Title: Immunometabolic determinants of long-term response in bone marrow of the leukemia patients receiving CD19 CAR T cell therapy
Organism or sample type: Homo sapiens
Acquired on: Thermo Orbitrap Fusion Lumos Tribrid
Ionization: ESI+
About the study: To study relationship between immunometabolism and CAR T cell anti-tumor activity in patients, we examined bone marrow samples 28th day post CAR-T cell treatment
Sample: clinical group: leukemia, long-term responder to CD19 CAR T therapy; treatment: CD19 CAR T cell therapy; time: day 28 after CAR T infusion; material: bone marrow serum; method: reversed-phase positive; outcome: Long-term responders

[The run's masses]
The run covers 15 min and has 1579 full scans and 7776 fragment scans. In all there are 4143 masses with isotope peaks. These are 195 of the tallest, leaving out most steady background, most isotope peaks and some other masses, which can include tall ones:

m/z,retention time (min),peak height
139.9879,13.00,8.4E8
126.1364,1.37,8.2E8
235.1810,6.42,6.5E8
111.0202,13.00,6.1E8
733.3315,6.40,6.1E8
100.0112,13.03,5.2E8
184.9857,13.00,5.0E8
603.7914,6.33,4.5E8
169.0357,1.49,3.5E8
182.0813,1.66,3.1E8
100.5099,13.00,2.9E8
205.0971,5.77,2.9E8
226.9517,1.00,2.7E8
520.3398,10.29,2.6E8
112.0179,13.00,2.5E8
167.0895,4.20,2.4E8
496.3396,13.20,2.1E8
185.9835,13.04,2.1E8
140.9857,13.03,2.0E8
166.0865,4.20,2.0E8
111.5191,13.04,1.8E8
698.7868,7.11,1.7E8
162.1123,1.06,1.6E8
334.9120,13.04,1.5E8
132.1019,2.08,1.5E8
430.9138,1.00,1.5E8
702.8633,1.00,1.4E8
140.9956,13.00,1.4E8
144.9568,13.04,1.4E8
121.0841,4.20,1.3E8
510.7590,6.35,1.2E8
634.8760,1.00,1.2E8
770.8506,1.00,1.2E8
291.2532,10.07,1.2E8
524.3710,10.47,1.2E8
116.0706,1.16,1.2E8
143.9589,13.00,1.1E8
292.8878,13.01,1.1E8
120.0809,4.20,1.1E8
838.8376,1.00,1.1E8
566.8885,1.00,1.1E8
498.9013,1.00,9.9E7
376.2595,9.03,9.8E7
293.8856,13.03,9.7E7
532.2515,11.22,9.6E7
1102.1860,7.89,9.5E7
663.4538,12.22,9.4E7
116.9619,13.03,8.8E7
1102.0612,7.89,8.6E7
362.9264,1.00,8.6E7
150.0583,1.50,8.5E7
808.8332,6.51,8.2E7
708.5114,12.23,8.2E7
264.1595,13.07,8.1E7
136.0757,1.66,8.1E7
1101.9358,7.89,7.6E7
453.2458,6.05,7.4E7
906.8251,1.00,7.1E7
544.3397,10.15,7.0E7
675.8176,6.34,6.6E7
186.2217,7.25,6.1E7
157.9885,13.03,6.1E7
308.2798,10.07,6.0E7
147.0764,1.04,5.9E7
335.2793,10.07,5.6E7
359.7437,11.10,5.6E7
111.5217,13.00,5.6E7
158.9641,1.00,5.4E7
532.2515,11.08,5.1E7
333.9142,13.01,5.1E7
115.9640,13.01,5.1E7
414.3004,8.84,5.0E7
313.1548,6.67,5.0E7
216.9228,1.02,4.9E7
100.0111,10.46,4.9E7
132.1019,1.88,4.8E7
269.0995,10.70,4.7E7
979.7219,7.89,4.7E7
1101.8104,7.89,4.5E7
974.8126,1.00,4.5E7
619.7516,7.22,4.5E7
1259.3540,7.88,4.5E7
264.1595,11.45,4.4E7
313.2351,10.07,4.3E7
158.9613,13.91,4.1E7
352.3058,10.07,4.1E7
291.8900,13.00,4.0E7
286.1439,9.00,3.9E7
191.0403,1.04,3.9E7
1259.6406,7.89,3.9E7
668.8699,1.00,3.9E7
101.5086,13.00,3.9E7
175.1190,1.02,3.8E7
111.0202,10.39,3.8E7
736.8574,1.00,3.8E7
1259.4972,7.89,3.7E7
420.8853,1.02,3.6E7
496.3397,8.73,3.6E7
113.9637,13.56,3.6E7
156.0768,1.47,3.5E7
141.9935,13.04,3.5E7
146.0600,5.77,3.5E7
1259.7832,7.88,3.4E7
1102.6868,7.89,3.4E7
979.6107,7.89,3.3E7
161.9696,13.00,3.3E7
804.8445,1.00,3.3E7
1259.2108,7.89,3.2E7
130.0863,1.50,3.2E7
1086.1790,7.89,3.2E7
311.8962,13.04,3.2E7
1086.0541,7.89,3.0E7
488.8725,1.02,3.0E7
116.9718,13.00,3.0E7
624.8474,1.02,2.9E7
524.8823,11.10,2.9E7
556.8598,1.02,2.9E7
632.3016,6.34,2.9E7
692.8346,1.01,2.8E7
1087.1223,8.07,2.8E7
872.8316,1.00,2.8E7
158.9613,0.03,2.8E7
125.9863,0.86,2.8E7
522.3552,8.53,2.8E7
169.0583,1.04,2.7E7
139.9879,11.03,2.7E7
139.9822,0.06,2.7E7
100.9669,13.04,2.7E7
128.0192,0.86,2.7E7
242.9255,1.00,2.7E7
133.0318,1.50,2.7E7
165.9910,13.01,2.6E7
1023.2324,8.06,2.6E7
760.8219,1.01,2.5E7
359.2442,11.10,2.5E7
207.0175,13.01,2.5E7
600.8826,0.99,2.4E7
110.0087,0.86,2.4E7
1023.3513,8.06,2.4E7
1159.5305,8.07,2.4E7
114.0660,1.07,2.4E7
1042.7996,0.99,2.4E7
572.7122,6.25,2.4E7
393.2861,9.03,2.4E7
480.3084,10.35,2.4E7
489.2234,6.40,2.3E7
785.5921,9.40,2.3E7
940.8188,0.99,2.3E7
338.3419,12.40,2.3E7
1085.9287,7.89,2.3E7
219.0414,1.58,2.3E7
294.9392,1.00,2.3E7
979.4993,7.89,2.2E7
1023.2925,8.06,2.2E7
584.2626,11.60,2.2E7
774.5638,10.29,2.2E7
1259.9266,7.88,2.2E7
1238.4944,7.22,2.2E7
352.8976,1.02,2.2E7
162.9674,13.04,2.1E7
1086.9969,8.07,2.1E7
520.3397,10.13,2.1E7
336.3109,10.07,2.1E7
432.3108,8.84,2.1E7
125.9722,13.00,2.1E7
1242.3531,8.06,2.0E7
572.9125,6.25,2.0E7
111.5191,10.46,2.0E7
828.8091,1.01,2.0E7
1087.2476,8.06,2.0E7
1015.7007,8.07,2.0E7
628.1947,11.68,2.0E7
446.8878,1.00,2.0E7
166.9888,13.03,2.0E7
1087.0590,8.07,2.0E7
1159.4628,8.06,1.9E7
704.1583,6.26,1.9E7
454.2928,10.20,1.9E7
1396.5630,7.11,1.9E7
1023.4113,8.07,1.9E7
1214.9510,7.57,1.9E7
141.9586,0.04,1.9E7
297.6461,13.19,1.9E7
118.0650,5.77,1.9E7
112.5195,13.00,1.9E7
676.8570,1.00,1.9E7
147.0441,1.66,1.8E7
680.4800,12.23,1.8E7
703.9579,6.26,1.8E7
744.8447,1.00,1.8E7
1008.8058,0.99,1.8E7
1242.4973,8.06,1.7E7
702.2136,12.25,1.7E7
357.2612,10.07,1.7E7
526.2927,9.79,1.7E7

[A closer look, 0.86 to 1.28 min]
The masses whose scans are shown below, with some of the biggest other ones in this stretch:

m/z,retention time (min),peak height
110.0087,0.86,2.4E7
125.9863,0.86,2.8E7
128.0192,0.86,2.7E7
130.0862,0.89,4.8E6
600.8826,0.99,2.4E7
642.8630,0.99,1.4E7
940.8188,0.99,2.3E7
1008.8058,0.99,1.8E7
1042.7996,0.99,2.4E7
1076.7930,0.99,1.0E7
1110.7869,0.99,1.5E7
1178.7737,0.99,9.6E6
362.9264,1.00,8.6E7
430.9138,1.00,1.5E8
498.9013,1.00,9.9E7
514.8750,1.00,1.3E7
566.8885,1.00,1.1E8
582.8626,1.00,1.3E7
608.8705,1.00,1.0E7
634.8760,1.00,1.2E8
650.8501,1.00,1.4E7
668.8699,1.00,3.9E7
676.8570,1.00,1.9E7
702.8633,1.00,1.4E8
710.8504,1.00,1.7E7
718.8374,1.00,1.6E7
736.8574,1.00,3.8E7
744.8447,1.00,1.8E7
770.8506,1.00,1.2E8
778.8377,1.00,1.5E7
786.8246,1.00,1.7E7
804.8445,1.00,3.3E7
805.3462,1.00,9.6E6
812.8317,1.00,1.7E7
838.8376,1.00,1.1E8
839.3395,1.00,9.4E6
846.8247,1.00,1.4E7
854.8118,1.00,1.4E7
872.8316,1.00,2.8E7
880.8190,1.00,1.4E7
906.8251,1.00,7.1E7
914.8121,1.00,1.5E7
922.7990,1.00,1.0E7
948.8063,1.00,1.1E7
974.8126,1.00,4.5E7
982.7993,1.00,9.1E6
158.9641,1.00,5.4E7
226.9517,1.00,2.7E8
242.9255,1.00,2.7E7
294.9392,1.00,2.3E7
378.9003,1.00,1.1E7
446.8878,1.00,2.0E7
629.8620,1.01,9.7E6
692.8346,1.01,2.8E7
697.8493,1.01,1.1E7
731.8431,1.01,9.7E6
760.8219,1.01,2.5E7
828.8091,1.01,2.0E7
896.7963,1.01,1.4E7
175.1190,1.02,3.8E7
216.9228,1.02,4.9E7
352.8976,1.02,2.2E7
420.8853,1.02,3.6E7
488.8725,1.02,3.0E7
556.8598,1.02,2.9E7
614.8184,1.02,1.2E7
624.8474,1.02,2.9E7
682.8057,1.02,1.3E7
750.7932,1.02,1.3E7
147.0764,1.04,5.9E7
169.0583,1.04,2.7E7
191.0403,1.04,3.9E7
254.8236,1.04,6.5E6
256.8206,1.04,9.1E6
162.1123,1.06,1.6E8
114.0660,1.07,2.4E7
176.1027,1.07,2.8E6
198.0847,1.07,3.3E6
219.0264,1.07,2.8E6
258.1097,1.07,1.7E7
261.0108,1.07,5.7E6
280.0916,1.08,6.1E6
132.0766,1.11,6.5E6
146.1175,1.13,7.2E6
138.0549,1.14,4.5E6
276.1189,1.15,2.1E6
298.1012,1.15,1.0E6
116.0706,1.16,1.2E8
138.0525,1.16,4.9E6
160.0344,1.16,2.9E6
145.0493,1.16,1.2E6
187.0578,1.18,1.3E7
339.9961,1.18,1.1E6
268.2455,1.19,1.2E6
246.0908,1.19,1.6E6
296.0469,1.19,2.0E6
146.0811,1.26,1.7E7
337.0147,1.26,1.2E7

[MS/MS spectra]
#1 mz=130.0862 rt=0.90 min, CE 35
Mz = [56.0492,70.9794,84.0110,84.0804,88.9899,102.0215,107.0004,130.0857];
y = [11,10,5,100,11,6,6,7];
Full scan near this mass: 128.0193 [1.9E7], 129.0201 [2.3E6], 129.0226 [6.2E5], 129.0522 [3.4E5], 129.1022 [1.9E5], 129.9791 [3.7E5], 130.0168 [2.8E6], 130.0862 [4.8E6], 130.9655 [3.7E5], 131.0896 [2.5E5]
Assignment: C6H12NO2+; most likely C6H11NO2 as [M+H]+. No structure assigned. (p = 0.95). Likely class: Carboxylic acids and derivatives.
Possible structures for C6H11NO2 [M+H]+ (probability):
Pipecolic acid, O=C(O)C1CCCCN1: 12%
cycloleucine, NC1(C(=O)O)CCCC1: 5%
2-iminohexanoic acid, CCCCC(=N)C(=O)O: 3%
other: 80%
Peak assignments:
m/z 56.0492 C3H6N+ loss of C3H6O2
m/z 84.0804 C5H10N+ loss of CH2O2
m/z 130.0857 precursor

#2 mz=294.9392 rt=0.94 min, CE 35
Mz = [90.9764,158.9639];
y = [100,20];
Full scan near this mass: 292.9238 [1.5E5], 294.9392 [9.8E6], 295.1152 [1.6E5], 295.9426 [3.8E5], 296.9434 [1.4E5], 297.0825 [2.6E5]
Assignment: Reads as salt cluster ion. (p = 0.80)

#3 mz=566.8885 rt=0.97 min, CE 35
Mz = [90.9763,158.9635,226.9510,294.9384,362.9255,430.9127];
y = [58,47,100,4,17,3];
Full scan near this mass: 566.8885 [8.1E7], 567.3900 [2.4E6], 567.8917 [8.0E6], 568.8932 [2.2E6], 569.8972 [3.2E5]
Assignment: Reads as salt cluster ion. (p = 0.80)

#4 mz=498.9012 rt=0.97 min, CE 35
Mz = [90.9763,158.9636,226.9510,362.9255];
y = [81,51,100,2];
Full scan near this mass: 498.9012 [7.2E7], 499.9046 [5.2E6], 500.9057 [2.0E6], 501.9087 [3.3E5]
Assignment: Reads as salt cluster ion. (p = 0.96)

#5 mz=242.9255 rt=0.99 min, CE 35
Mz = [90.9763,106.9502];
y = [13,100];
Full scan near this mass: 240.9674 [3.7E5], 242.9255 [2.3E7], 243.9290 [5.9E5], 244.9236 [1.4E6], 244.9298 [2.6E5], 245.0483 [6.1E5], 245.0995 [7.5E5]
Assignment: Reads as inorganic or metal-containing ion. (p = 0.65)

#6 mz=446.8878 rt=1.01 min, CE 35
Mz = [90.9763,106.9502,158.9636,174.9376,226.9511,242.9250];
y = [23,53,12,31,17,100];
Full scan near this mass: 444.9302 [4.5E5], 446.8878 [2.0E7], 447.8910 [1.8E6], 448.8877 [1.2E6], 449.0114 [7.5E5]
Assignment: Reads as inorganic or metal-containing ion. (p = 0.80)

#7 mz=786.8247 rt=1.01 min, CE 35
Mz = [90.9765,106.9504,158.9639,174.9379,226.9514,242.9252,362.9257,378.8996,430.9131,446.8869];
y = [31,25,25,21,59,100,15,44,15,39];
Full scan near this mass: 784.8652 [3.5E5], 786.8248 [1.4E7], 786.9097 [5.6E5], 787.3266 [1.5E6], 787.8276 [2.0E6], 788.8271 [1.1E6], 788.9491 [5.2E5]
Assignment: Probably not a sample metabolite as such: salt cluster ion, C11H7O18F6Na9K+. (p = 0.91)

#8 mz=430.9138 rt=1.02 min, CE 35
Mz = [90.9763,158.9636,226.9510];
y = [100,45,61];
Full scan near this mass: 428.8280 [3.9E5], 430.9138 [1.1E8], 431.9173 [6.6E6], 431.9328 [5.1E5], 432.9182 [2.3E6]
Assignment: Reads as salt cluster ion. (p = 0.84)

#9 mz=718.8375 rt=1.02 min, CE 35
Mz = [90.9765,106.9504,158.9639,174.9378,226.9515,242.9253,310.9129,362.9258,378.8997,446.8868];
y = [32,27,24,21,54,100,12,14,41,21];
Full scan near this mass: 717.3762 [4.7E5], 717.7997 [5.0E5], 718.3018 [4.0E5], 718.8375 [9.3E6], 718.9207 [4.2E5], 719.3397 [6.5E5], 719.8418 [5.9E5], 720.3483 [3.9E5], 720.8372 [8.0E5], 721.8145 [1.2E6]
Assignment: Probably not a sample metabolite as such: salt cluster ion, C10H10O20Na10K+. (p = 0.83)

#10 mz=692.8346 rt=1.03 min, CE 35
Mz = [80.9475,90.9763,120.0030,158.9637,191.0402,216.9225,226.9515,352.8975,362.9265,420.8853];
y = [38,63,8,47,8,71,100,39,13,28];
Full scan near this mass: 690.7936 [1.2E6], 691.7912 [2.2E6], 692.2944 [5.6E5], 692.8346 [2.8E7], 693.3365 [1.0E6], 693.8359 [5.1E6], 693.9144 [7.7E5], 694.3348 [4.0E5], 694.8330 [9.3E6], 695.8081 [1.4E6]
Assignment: Reads as inorganic or metal-containing ion. (p = 0.80)

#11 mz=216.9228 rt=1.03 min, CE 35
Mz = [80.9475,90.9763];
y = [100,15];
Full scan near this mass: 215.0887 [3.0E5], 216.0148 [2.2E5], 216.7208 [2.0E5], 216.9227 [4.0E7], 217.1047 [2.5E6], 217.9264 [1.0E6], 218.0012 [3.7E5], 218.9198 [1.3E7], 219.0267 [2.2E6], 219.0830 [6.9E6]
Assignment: Probably not a sample metabolite as such: salt cluster ion, C2O2ClF3Na3+. (p = 0.97)

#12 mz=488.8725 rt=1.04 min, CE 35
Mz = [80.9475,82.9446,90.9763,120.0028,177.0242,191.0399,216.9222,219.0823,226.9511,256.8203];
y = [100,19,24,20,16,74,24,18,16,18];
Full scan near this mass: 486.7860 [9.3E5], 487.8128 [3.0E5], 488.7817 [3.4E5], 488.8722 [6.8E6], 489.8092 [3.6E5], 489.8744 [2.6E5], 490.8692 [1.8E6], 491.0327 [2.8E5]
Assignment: Reads as inorganic or metal-containing ion. (p = 0.80)

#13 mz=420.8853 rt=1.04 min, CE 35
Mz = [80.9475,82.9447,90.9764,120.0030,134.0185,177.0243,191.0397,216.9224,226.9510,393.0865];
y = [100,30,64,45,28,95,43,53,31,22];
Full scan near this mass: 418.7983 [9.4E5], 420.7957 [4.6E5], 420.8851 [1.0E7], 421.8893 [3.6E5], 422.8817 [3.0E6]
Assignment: Reads as inorganic or metal-containing ion. A better scan would help confirm this. (p = 0.78)

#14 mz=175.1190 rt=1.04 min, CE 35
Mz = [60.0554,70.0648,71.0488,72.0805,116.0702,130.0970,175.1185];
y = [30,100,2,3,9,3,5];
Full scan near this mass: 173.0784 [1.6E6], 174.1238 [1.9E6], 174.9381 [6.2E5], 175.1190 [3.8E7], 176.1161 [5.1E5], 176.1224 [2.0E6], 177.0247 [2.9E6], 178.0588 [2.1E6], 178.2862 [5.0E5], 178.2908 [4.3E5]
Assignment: Level 2: Arginine | C6H14N4O2 | [M+H]+ | N=C(N)NCCCC(N)C(=O)O Regioisomers cannot be ruled out by MS2.
Peak assignments:
m/z 70.0648 C4H8N+
m/z 71.0488 C4H7O+
m/z 72.0805 C4H10N+
m/z 116.0702 C5H10NO2+ from *CCCC(N)C(=O)O
m/z 130.0970 C5H12N3O+ loss of CH3NO
m/z 175.1185 precursor

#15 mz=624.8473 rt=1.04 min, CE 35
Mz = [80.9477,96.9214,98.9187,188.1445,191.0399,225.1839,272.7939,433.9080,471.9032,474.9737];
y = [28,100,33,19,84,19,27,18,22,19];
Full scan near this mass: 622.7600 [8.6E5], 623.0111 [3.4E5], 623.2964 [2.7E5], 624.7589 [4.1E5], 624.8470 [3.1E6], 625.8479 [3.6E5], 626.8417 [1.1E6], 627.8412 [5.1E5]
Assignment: Reads as inorganic or metal-containing ion. (p = 0.65)

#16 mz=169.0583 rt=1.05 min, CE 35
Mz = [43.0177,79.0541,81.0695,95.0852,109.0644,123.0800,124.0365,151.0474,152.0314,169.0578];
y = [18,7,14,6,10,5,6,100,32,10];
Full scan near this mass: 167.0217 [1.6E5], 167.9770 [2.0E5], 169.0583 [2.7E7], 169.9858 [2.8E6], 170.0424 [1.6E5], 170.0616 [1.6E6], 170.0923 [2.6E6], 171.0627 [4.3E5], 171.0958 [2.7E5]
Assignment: Tentatively Glutamine, NC(=O)CCC(N)C(=O)O or a related isomer (C5H10N2O3, [M+Na]+). (p = 0.55).
Possible structures for C5H10N2O3 [M+Na]+ (probability):
Glutamine, NC(=O)CCC(N)C(=O)O: 44%
other: 56%
Peak assignments:
m/z 43.0177 C2H3O+
m/z 124.0365 C4H7NNaO2+ loss of CH3NO
m/z 151.0474 C5H8N2NaO2+ loss of H2O
m/z 152.0314 C5H7NNaO3+ loss of NH3
m/z 169.0578 precursor

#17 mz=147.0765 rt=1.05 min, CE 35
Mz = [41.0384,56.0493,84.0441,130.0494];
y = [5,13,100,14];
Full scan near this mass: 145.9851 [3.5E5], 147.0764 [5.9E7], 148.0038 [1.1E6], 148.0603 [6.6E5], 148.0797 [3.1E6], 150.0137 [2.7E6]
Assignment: Elutes with scan 16, and together they fit one molecule, C5H10N2O3, as [M+Na]+ there and [M+H]+ here. Glutamine, C5H10N2O3, [M+H]+, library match (level 2). SMILES C(CC(=N)O)C(N)C(=O)O Regioisomers cannot be ruled out by MS2.
Peak assignments:
m/z 56.0493 C3H6N+ loss of C2H5NO3
m/z 84.0441 C4H6NO+ loss of CH5NO2
m/z 130.0494 C5H8NO3+ loss of NH3

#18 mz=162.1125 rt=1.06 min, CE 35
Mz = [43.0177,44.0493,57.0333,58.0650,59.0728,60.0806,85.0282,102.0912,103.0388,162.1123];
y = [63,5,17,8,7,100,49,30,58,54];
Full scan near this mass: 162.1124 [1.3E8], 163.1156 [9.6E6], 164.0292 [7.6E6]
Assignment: Ion formula C7H16NO3+; adduct and structure open. (p = 1.00).
Peak assignments:
m/z 43.0177 C2H3O+
m/z 44.0493 C2H6N+
m/z 57.0333 C3H5O+
m/z 58.0650 C3H8N+
m/z 60.0806 C3H10N+
m/z 85.0282 C4H5O2+
m/z 102.0912 C5H12NO+ loss of C2H4O2
m/z 103.0388 C4H7O3+ loss of C3H9N
m/z 162.1123 precursor

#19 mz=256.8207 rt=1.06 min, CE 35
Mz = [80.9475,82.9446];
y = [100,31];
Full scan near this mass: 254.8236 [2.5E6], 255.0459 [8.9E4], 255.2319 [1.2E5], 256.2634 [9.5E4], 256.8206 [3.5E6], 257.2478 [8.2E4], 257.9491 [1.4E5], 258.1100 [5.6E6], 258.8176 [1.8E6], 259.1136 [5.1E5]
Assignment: Reads as inorganic or metal-containing ion. (p = 0.80)

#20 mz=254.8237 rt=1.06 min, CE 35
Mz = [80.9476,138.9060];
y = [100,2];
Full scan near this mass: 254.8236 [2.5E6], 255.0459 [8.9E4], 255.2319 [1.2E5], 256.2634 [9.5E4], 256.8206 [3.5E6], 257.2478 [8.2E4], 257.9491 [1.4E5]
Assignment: Probably not a sample metabolite as such: salt cluster ion, Cl4Na5+. (p = 0.97)

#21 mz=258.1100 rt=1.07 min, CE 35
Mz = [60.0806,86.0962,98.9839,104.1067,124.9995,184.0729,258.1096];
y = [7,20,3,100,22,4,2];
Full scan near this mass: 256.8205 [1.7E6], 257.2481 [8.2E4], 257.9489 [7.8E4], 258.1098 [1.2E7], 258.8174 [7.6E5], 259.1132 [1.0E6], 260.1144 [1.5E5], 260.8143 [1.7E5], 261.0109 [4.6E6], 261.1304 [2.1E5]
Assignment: Ion formula C8H21NO6P+; adduct and structure open. (p = 1.00).
Peak assignments:
m/z 60.0806 C3H10N+
m/z 86.0962 C5H12N+
m/z 104.1067 C5H14NO+
m/z 124.9995 C2H6O4P+
m/z 258.1096 precursor

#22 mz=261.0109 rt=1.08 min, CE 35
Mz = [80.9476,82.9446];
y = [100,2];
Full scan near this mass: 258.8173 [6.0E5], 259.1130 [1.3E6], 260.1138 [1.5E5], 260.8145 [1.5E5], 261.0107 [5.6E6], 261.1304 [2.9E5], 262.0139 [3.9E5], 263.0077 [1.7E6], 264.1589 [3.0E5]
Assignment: Reads as inorganic or metal-containing ion. (p = 0.80)

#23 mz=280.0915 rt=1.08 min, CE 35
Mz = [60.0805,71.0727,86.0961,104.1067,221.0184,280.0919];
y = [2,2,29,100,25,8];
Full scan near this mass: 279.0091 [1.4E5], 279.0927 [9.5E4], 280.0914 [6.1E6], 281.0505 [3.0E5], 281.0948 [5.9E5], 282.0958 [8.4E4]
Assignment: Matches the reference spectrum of Glycero-3-phosphocholine. Formula C8H20NO6P, ion [M+Na]+, structure C[N+](C)(C)CCOP(=O)([O-])OCC(O)CO. Regioisomers cannot be ruled out by MS2.
Peak assignments:
m/z 60.0805 C3H10N+ protonated trimethylamine
m/z 86.0961 C5H12N+
m/z 104.1067 C5H14NO+ choline
m/z 221.0184 C5H11NaO6P+ from *CCOP(=O)([O-])OCC(O)CO
m/z 280.0919 precursor

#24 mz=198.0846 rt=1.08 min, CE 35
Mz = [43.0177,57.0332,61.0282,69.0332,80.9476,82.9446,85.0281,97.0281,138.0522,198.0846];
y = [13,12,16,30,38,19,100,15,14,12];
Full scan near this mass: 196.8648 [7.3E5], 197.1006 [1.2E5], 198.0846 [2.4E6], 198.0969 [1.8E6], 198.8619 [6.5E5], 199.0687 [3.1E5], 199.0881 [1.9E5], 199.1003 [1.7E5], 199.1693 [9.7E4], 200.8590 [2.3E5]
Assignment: Likely Citrulline, NC(=O)NCCCC(N)C(=O)O (C6H13N3O3, [M+Na]+). (p = 0.86). Likely class: Carboxylic acids and derivatives. This ion alone may not settle the call.
Peak assignments:
m/z 43.0177 C2H3O+
m/z 57.0332 C3H5O+
m/z 61.0282 C2H5O2+
m/z 69.0332 C4H5O+
m/z 85.0281 C4H5O2+
m/z 97.0281 C5H5O2+
m/z 138.0522 C5H9NNaO2+ loss of CH4N2O
m/z 198.0846 precursor

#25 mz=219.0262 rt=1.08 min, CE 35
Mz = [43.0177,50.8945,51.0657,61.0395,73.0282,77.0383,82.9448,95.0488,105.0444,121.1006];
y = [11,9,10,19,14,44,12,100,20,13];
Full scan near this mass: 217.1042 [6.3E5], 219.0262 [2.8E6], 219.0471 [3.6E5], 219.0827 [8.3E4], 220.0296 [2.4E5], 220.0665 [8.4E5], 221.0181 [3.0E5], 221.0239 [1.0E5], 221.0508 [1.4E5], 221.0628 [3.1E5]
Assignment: Fragments with one fitting formula: 95.0488 C6H7O+, 77.0383 C6H5+, 73.0282 C3H5O2+, 43.0177 C2H3O+. Formula candidates: C7H11N2O2S2+, score 0.33.

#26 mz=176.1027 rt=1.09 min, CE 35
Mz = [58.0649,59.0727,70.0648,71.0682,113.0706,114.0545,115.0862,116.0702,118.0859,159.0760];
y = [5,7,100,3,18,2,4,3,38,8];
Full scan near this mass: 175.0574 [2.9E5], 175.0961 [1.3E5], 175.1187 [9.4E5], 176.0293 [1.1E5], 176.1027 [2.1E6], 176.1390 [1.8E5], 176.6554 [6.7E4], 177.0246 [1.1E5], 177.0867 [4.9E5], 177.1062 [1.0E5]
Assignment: Comes out with scan 24, and the two masses fit one molecule, C6H13N3O3, as [M+Na]+ there and [M+H]+ here. Tentative: Citrulline (C6H13N3O3, [M+H]+), NC(=O)NCCCC(N)C(=O)O, or a close isomer.
Peak assignments:
m/z 70.0648 C4H8N+
m/z 113.0706 C5H9N2O+ loss of CH5NO2
m/z 114.0545 C5H8NO2+ loss of CH6N2O
m/z 116.0702 C5H10NO2+ loss of CH4N2O
m/z 159.0760 C6H11N2O3+ loss of NH3

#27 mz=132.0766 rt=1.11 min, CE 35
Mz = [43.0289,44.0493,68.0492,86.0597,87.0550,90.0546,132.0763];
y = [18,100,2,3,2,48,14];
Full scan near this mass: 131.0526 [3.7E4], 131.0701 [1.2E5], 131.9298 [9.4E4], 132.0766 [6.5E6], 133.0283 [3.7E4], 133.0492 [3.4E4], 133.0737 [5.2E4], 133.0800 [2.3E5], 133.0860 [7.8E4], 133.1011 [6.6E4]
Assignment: Level 2: Creatine | C4H9N3O2 | [M+H]+ | CN(CC(=O)O)C(=N)N Regioisomers cannot be ruled out by MS2.
Peak assignments:
m/z 44.0493 C2H6N+ loss of C2H4N2O2
m/z 87.0550 C3H7N2O+ loss of CH3NO
m/z 90.0546 C3H8NO2+ loss of CH2N2
m/z 132.0763 precursor

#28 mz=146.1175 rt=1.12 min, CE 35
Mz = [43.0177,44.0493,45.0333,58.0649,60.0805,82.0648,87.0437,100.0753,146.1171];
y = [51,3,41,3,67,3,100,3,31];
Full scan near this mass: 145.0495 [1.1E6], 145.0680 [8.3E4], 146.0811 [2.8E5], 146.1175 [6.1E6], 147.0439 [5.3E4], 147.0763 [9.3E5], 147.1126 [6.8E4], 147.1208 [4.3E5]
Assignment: C7H16NO2+; most likely C7H16NO2 as [M]+. No structure assigned. (p = 0.90).
Possible structures for C7H16NO2 [M]+ (probability):
Deoxycarnitine, C[N+](C)(C)CCCC(=O)O: 31%
Acetylcholine, CC(=O)OCC[N+](C)(C)C: 10%
other: 59%
Peak assignments:
m/z 43.0177 C2H3O+
m/z 45.0333 C2H5O+
m/z 60.0805 C3H10N+ loss of C4H6O2
m/z 87.0437 C4H7O2+ loss of C3H9N
m/z 146.1171 precursor

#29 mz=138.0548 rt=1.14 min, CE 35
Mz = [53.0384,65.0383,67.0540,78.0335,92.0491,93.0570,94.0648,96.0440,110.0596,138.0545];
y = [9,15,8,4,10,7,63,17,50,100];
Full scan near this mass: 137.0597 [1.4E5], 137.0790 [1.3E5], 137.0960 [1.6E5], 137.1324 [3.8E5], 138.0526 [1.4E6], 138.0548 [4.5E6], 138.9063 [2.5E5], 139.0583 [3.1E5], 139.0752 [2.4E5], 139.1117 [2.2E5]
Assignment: Ion formula C7H8NO2+; adduct and structure open. (p = 1.00).
Peak assignments:
m/z 53.0384 C4H5+ loss of C3H3NO2
m/z 65.0383 C5H5+ loss of C2H3NO2
m/z 67.0540 C5H7+ loss of C2HNO2
m/z 78.0335 C5H4N+ loss of C2H4O2
m/z 92.0491 C6H6N+ loss of CH2O2
m/z 93.0570 C6H7N+•
m/z 94.0648 C6H8N+ loss of CO2
m/z 96.0440 C5H6NO+ loss of C2H2O
m/z 110.0596 C6H8NO+ loss of CO
m/z 138.0545 precursor

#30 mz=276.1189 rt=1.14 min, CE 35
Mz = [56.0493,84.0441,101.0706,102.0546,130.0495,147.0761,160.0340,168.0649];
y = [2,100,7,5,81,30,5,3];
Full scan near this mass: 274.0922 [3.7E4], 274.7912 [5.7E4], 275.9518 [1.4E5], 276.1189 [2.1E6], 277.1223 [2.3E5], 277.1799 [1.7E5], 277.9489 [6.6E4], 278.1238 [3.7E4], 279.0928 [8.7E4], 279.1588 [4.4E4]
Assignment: Ion formula C10H18N3O6+; adduct and structure open. (p = 1.00).
Peak assignments:
m/z 84.0441 C4H6NO+
m/z 101.0706 C4H9N2O+
m/z 102.0546 C4H8NO2+
m/z 130.0495 C5H8NO3+
m/z 147.0761 C5H11N2O3+
m/z 160.0340 C4H6N3O4+

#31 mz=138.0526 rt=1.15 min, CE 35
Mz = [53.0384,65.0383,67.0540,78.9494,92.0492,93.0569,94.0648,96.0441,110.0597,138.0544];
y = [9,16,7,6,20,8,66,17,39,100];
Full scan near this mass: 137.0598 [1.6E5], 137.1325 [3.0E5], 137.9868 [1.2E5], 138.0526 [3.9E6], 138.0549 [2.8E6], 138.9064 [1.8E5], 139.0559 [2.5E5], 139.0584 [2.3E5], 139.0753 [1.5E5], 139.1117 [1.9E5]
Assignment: Fragments with one fitting formula: 96.0441 C5H6NO+, 67.0540 C5H7+, 53.0384 C4H5+.

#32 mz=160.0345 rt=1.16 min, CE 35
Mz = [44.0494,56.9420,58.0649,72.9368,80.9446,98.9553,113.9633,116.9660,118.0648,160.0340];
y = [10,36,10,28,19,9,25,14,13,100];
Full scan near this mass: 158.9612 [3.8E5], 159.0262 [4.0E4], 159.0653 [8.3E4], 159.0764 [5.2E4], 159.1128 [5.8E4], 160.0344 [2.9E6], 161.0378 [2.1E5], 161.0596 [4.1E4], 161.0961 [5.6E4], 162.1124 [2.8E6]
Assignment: Reads as inorganic or metal-containing ion. (p = 0.80)

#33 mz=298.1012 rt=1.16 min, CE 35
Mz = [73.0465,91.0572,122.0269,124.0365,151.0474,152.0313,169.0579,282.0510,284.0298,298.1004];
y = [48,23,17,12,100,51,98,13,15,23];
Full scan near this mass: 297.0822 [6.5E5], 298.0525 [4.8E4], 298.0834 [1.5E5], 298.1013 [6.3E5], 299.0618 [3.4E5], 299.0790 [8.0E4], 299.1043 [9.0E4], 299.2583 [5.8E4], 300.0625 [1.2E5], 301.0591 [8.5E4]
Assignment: Tentatively gamma-Glutamylglutamine, NC(=O)CCC(NC(=O)CCC(N)C(=O)O)C(=O)O or a related isomer (C10H17N3O6, [M+Na]+). (p = 0.61).
Possible structures for C10H17N3O6 [M+Na]+ (probability):
gamma-Glutamylglutamine, NC(=O)CCC(NC(=O)CCC(N)C(=O)O)C(=O)O: 39%
other: 61%
Peak assignments:
m/z 124.0365 C4H7NNaO2+
m/z 151.0474 C5H8N2NaO2+
m/z 152.0313 C5H7NNaO3+
m/z 169.0579 C5H10N2NaO3+
m/z 298.1004 precursor

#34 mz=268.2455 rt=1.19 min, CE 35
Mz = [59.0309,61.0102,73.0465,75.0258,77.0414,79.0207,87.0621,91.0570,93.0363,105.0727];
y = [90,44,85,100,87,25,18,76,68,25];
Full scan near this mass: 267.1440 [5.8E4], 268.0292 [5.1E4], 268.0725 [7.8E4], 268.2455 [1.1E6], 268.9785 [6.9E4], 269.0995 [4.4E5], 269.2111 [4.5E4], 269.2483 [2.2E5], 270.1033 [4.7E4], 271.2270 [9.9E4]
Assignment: No confident match or formula.

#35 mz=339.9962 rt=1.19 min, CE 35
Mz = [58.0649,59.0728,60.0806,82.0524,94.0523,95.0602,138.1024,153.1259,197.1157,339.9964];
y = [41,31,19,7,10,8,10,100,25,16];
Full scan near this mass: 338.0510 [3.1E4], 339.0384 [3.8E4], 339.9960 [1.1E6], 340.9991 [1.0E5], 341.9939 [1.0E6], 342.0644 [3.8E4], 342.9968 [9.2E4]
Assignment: Fragments with one fitting formula: 138.1024 C7H12N3+, 95.0602 C5H7N2+, 60.0806 C3H10N+, 58.0649 C3H8N+.

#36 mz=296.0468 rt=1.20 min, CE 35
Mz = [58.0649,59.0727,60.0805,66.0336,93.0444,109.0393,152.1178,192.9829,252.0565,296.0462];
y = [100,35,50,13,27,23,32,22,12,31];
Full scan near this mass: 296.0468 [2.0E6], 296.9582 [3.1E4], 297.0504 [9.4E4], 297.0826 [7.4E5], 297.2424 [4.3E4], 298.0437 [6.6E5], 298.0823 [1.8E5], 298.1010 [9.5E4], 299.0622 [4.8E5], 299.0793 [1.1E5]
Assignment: C10H15KN3O3S+; most likely C10H15N3O3S as [M+K]+. No structure assigned. (p = 0.83). Likely class: Benzene and substituted derivatives. This ion alone may not settle the call.
Peak assignments:
m/z 58.0649 C3H8N+
m/z 60.0805 C3H10N+
m/z 66.0336 C4H4N+
m/z 93.0444 C5H5N2+
m/z 109.0393 C5H5N2O+
m/z 152.1178 C8H14N3+
m/z 192.9829 C6H6KN2OS+
m/z 252.0565 C9H15KN3OS+ loss of CO2
m/z 296.0462 precursor

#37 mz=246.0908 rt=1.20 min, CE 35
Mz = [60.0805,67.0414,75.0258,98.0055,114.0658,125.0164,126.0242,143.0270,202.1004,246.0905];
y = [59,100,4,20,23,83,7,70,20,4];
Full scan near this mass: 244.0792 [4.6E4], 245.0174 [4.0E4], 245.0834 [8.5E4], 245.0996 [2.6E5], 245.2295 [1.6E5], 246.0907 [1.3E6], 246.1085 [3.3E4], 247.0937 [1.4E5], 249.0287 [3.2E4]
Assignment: C9H16N3O3S+; most likely C9H16N3O3S as [M]+. No structure assigned. (p = 0.73).
Possible structures (probability):
C[N+](C)(C)C(C(=O)[O-])C(O)c1c[nH]c(=S)[nH]1 as [M]+: 18%
C[N+](C)(C)C(Cc1cnc(SO)[nH]1)C(=O)O as [M]+: 6%
other: 76%
Peak assignments:
m/z 60.0805 C3H10N+
m/z 98.0055 C4H4NS+
m/z 114.0658 C4H8N3O+
m/z 125.0164 C5H5N2S+
m/z 143.0270 C5H7N2OS+
m/z 202.1004 C8H16N3OS+ loss of CO2
m/z 246.0905 precursor

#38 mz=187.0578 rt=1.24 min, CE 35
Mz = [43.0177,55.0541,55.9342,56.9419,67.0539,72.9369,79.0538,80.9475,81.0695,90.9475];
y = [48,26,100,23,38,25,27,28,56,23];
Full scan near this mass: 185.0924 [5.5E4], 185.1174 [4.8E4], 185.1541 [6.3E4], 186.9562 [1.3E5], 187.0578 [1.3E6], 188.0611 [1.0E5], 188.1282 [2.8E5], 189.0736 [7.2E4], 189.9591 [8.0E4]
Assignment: Ion formula C6H12NaO5+; adduct and structure open. Much of the strong signal is not assigned to this ion.

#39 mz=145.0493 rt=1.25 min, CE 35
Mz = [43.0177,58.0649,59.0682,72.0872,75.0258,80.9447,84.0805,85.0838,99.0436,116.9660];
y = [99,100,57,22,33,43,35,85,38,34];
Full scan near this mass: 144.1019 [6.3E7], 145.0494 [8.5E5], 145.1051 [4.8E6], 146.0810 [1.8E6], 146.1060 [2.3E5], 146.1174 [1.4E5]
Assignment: Precursor loses CH2O2 to 99.0436. Fragments with one fitting formula: 99.0436 C5H7O2+, 43.0177 C2H3O+. The spectrum may be mixed.

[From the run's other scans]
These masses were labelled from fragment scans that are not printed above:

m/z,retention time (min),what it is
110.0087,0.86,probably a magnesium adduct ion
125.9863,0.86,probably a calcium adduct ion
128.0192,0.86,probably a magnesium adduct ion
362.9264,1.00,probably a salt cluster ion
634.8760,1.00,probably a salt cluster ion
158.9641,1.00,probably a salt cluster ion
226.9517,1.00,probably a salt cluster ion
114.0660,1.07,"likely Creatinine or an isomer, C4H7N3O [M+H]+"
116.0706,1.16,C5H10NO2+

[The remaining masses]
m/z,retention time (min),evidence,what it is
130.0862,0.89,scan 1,probably C6H11NO2 [M+H]+
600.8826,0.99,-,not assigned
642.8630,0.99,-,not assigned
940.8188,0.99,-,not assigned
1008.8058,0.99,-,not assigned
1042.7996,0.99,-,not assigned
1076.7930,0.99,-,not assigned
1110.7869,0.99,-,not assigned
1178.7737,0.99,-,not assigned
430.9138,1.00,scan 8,probably a salt cluster ion
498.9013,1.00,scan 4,probably a salt cluster ion
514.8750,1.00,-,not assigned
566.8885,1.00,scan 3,probably a salt cluster ion
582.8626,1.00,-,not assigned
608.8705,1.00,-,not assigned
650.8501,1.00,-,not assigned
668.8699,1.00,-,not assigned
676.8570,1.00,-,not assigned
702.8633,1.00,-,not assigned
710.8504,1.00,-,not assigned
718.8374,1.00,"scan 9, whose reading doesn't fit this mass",not assigned
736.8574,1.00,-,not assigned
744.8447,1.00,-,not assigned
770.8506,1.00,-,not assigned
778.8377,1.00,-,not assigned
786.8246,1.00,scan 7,probably a salt cluster ion
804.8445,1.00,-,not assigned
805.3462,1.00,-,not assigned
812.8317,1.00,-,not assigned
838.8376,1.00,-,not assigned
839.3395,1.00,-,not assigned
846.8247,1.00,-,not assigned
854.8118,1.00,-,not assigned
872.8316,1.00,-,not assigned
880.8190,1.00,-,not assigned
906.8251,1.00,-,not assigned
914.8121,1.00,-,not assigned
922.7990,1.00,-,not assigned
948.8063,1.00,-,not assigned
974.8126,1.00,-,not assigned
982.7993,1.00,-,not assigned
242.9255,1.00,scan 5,probably an inorganic or metal-containing ion
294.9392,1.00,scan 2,probably a salt cluster ion
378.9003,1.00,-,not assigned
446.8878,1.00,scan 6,probably an inorganic or metal-containing ion
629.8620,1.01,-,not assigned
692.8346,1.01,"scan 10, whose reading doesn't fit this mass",not assigned
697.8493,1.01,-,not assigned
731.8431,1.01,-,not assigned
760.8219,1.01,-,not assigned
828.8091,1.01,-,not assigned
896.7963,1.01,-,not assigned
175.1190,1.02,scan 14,"putatively Arginine, C6H14N4O2 [M+H]+"
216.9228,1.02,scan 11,probably a salt cluster ion
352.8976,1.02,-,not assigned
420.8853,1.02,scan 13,probably an inorganic or metal-containing ion
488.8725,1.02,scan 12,probably an inorganic or metal-containing ion
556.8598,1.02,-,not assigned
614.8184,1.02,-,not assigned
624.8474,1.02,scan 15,probably an inorganic or metal-containing ion
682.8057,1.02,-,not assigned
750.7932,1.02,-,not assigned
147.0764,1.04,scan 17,"putatively Glutamine, C5H10N2O3 [M+H]+"
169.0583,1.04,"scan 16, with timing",probably [M+Na]+ of the molecule that gives 147.0764 (putatively Glutamine)
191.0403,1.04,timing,probably [M+2Na-H]+ of the molecule that gives 147.0764 (putatively Glutamine)
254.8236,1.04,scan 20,probably a salt cluster ion
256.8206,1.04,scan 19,probably an inorganic or metal-containing ion
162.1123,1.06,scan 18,C7H16NO3+
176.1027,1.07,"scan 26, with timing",probably [M+H]+ of the molecule that gives 198.0847 (likely Citrulline)
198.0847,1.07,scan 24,"likely Citrulline, C6H13N3O3 [M+Na]+"
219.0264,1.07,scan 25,not assigned
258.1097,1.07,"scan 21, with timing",probably [M+H]+ of the molecule that gives 280.0916 (putatively Glycero-3-phosphocholine)
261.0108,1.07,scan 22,probably an inorganic or metal-containing ion
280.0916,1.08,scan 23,"putatively Glycero-3-phosphocholine, C8H20NO6P [M+Na]+"
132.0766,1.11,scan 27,"putatively Creatine, C4H9N3O2 [M+H]+"
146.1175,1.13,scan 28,probably C7H16NO2 [M]+
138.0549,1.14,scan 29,C7H8NO2+
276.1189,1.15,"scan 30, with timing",probably [M+H]+ of the molecule that gives 298.1012 (tentatively gamma-Glutamylglutamine or an isomer)
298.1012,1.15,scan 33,"tentatively gamma-Glutamylglutamine or an isomer, C10H17N3O6 [M+Na]+"
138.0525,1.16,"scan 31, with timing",probably [M+Na]+ of the molecule that gives 116.0706 (C5H9NO2)
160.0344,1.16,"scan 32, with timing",probably [M+2Na-H]+ of the molecule that gives 116.0706 (C5H9NO2)
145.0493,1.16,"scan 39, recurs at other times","not assigned (perhaps background, or a peak's tail)"
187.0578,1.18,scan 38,probably C6H12NaO5+ (the spectrum may be mixed)
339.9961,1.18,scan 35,not assigned
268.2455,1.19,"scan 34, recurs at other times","not assigned (perhaps background, or a peak's tail)"
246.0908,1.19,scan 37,probably C9H16N3O3S [M]+
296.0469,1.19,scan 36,probably C10H15N3O3S [M+K]+
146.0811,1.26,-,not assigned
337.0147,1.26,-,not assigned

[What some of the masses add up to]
- At 1.04 min, 3 masses probably come from one molecule, putatively Glutamine (C5H10N2O3): 147.0764 [M+H]+, 169.0583 [M+Na]+ and 191.0403 [M+2Na-H]+.
- At 1.07 min, 2 masses probably come from one molecule, likely Citrulline (C6H13N3O3): 198.0847 [M+Na]+ and 176.1027 [M+H]+.
- At 1.08 min, 2 masses probably come from one molecule, putatively Glycero-3-phosphocholine (C8H20NO6P): 280.0916 [M+Na]+ and 258.1097 [M+H]+.
- At 1.15 min, 2 masses probably come from one molecule, tentatively gamma-Glutamylglutamine or an isomer (C10H17N3O6): 298.1012 [M+Na]+ and 276.1189 [M+H]+.
- At 1.16 min, 3 masses probably come from one molecule, C5H9NO2: 116.0706 [M+H]+, 138.0525 [M+Na]+ and 160.0344 [M+2Na-H]+.